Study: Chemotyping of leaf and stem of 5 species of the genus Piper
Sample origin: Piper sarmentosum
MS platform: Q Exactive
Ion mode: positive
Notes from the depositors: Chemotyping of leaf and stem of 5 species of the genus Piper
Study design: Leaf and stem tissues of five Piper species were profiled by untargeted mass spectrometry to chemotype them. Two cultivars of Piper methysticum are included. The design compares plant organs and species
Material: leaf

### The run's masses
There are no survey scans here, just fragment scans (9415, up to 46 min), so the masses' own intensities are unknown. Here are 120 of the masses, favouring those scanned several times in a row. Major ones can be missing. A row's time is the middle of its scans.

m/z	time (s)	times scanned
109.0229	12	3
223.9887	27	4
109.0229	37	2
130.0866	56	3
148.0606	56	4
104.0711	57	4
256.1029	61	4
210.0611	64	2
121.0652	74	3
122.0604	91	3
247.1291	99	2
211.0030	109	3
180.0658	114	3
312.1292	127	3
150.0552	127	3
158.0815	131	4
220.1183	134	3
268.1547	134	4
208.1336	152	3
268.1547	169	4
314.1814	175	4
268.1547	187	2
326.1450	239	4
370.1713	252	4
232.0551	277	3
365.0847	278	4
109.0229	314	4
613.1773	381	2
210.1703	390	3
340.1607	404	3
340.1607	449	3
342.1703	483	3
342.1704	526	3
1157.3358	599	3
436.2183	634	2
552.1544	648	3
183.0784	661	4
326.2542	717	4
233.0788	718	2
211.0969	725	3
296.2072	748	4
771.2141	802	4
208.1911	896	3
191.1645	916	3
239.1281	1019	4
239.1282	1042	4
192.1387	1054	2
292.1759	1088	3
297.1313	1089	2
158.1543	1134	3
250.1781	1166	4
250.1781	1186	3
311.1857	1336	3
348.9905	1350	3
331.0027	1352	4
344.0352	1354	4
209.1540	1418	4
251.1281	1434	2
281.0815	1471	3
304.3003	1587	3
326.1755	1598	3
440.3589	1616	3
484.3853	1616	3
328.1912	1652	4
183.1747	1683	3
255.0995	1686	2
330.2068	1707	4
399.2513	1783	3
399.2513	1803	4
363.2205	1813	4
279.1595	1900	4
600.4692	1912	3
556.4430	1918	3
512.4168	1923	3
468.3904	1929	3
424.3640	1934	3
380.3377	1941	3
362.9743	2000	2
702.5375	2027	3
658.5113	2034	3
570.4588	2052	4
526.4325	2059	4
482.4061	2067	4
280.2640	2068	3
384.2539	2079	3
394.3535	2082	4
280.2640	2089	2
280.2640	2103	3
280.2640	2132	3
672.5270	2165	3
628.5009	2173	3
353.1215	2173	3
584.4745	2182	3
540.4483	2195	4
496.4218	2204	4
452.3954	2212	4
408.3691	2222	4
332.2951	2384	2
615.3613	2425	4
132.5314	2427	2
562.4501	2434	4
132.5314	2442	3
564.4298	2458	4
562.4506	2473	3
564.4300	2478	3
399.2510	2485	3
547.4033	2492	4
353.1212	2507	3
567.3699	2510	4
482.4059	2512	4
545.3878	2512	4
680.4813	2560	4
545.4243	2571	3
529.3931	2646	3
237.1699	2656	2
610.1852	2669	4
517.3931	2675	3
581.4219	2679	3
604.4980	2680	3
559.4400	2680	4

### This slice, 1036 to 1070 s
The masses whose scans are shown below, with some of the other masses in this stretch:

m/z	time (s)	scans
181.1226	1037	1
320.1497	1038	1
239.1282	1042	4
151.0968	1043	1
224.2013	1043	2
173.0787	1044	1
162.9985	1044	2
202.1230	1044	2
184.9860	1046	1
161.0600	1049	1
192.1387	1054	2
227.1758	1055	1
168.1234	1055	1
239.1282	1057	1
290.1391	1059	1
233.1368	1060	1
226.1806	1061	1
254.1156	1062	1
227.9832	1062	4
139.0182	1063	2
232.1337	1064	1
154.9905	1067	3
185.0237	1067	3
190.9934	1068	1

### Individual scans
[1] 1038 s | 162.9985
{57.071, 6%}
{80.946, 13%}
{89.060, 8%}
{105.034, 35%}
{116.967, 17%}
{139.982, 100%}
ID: Reads as inorganic or metal-containing ion. Confidence 0.80.

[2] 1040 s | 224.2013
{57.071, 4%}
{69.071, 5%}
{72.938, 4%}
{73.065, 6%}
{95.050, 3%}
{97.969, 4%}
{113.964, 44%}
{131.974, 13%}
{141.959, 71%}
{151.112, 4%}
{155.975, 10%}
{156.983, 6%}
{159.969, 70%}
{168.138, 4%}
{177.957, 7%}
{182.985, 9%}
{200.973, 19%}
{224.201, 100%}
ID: The ion is C14H26NO+. Much of the strong signal is not assigned to this ion.

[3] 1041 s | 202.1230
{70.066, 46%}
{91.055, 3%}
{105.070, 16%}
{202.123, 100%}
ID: C13H16NO+; most likely C13H15NO as [M+H]+. No structure assigned. Confidence 0.90.
Candidates for C13H15NO [M+H]+, with the chance of each:
O=C(CCc1ccccc1)N1C=CCC1 (in silico), p=13%
none of these, p=87%

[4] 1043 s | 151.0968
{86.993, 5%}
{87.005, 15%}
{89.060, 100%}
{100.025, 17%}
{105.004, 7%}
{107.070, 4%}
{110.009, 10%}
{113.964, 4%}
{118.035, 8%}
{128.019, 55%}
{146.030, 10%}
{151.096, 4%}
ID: Likely Triethylene glycol, OCCOCCOCCO (C6H14O4, [M+H]+). Much of the strong signal is not assigned to this ion.

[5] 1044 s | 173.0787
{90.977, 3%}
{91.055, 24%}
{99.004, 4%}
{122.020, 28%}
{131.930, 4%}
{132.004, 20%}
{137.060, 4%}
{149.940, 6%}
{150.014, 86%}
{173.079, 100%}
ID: The ion is C6H14NaO4+. Another ion of the same compound would help confirm this. Much of the strong signal is not assigned to this ion.

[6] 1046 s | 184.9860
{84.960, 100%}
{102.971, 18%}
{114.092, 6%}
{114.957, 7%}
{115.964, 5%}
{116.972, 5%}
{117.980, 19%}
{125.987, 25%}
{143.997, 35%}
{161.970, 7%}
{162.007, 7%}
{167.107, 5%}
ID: Reads as inorganic or metal-containing ion. Confidence 0.80.

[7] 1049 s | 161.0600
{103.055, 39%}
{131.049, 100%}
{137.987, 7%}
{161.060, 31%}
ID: The ion is C10H9O2+. Confidence 0.99.

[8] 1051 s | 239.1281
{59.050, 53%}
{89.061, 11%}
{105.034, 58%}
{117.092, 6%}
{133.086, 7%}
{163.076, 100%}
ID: C13H19O4+; most likely C13H18O4 as [M+H]+. No structure assigned. Confidence 0.98.
Candidates for C13H18O4 [M+H]+, with the chance of each:
2-[2-(2-methoxyethoxy)ethoxy]-1-phenylethanone, COCCOCCOCC(=O)c1ccccc1, p=14%
1-(2-hydroxypropoxy)propan-2-yl benzoate, CC(O)COCC(C)OC(=O)c1ccccc1, p=9%
none of these, p=77%

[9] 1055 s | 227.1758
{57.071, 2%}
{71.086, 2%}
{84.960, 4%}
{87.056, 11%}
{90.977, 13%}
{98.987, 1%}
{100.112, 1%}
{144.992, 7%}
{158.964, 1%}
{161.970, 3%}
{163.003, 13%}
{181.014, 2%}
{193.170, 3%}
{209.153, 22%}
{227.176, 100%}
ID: Ion formula probably C12H23N2O2+. The call may need more than this one scan.

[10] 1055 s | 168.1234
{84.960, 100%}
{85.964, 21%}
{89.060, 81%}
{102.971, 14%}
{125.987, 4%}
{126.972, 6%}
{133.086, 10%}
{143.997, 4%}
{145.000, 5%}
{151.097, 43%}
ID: Mass differences fit NH3 to 151.097. C6H18NO4+; most likely C6H14O4 as [M+NH4]+. No structure assigned. Much of the strong signal is not assigned to this ion.

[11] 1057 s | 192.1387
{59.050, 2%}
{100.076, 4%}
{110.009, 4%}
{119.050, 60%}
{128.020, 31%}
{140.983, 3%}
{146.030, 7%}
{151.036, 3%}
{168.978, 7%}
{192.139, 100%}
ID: The ion is C12H18NO+. Confidence 1.00. Class: Benzene and substituted derivatives.

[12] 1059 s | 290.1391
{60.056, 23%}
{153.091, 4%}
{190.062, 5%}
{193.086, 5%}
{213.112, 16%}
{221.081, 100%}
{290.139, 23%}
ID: The ion is C16H20NO4+. Confidence 0.99. Class: Cinnamic acids and derivatives.

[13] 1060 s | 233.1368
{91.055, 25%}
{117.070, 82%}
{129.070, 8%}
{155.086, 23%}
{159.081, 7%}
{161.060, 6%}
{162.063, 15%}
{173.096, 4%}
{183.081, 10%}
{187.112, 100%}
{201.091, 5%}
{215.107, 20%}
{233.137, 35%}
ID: Possibly a dimer of the ion at 117.070. Fragments with one fitting formula: 129.070 C10H9+, 117.070 C9H9+. No confident formula. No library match.

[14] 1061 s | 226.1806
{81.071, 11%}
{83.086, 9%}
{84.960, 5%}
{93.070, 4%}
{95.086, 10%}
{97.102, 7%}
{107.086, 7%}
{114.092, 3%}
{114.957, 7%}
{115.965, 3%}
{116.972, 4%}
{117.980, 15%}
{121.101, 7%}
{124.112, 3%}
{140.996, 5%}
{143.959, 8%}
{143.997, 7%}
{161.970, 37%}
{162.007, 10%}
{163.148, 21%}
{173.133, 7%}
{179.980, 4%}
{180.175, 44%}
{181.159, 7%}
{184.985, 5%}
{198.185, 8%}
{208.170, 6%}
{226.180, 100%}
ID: The ion is C13H24NO2+. Confidence 1.00.
Candidates, with the chance of each:
13-amino-13-oxotridecanoic acid, NC(=O)CCCCCCCCCCCC(=O)O as [M+H-H2O]+ (in silico), p=9%
azacyclotetradecane-2,14-dione, O=C1CCCCCCCCCCCC(=O)N1 as [M+H]+, p=5%
none of these, p=86%

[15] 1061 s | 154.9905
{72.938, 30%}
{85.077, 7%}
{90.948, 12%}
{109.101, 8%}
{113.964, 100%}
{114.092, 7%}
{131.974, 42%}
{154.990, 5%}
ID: Reads as inorganic or metal-containing ion. Confidence 0.80.

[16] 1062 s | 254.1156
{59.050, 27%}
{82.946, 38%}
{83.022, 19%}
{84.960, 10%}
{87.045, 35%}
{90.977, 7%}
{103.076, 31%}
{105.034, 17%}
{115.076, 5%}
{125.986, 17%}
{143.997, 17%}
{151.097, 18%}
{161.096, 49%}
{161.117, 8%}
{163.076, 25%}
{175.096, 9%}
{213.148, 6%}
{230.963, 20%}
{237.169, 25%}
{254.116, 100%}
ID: C14H17NNaO2+; most likely C14H17NO2 as [M+Na]+. No structure assigned. Another ion of the same compound would help confirm this. Confidence 0.83.

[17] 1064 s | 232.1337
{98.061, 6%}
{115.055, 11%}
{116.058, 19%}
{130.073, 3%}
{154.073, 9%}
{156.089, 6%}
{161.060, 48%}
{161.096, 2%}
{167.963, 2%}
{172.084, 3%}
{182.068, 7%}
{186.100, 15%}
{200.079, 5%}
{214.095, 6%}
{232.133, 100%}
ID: Elutes with scan 16, and the two masses fit one molecule, C14H17NO2, as [M+Na]+ there and [M+H]+ here. So this ion is probably C14H18NO2+.
Candidates for C14H17NO2 [M+H]+, with the chance of each:
Pyrrolidine, 1-(m-methoxycinnamoyl)-, COc1cccc(C=CC(=O)N2CCCC2)c1, p=7%
Piperlotine A, COc1ccc(C=CC(=O)N2CCCC2)cc1, p=4%
none of these, p=89%

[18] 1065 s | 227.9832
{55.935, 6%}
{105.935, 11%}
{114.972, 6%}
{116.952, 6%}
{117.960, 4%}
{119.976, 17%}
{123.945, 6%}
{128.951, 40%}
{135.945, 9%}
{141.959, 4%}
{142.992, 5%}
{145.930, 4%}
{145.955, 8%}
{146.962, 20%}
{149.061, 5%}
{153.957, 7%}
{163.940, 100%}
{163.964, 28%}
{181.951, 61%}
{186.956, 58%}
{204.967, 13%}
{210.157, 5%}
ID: Reads as inorganic or metal-containing ion. Confidence 0.80.

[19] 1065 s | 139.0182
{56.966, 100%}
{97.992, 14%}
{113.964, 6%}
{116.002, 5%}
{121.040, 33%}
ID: Reads as calcium adduct ion (CaC4H7N2O+). Confidence 0.92.

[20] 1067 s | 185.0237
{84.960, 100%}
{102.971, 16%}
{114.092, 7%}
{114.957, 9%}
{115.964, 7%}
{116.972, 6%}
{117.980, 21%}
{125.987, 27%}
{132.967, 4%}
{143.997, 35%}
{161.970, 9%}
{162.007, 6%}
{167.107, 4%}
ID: Reads as inorganic or metal-containing ion. Confidence 0.80.

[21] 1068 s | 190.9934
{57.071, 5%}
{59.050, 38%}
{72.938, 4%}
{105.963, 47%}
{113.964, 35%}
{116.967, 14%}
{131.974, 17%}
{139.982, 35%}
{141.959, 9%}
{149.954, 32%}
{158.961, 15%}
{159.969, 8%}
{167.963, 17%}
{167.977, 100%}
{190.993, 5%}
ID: Reads as inorganic or metal-containing ion. Confidence 0.80.

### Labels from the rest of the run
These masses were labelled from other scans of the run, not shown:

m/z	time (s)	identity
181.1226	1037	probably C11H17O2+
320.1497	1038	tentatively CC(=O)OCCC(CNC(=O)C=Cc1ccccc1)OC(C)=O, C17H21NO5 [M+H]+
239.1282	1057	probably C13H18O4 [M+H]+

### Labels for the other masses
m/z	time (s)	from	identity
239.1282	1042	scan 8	probably C13H18O4 [M+H]+
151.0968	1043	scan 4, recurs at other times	likely Triethylene glycol, C6H14O4 [M+H]+ (the spectrum may be mixed), usually a lab contaminant (perhaps background, or a peak's tail)
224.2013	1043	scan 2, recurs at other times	probably C14H26NO+ (the spectrum may be mixed) (perhaps background, or a peak's tail)
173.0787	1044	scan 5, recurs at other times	probably C6H14NaO4+ (the spectrum may be mixed) (perhaps background, or a peak's tail)
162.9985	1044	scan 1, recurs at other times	probably an inorganic or metal-containing ion (perhaps background, or a peak's tail)
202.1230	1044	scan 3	probably C13H15NO [M+H]+
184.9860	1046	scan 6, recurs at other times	probably an inorganic or metal-containing ion (perhaps background, or a peak's tail)
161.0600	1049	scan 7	C10H9O2+
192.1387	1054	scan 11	C12H18NO+
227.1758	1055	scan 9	tentatively C12H23N2O2+
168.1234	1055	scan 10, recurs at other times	probably C6H14O4 [M+NH4]+ (the spectrum may be mixed) (perhaps background, or a peak's tail)
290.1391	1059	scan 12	C16H20NO4+
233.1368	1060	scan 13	unassigned
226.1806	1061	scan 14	C13H24NO2+
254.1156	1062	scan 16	probably C14H17NO2 [M+Na]+
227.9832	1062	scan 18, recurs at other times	probably an inorganic or metal-containing ion (perhaps background, or a peak's tail)
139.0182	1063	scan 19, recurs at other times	probably a calcium adduct ion (perhaps background, or a peak's tail)
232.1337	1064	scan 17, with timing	probably [M+H]+ of the molecule that gives 254.1156 (C14H17NO2)
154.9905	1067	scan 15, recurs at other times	probably an inorganic or metal-containing ion (perhaps background, or a peak's tail)
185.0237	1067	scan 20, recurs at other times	probably an inorganic or metal-containing ion (perhaps background, or a peak's tail)
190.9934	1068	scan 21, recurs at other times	probably an inorganic or metal-containing ion (perhaps background, or a peak's tail)

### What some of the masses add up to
- At 1062 s, 2 masses probably come from one molecule, C14H17NO2: 254.1156 [M+Na]+ and 232.1337 [M+H]+.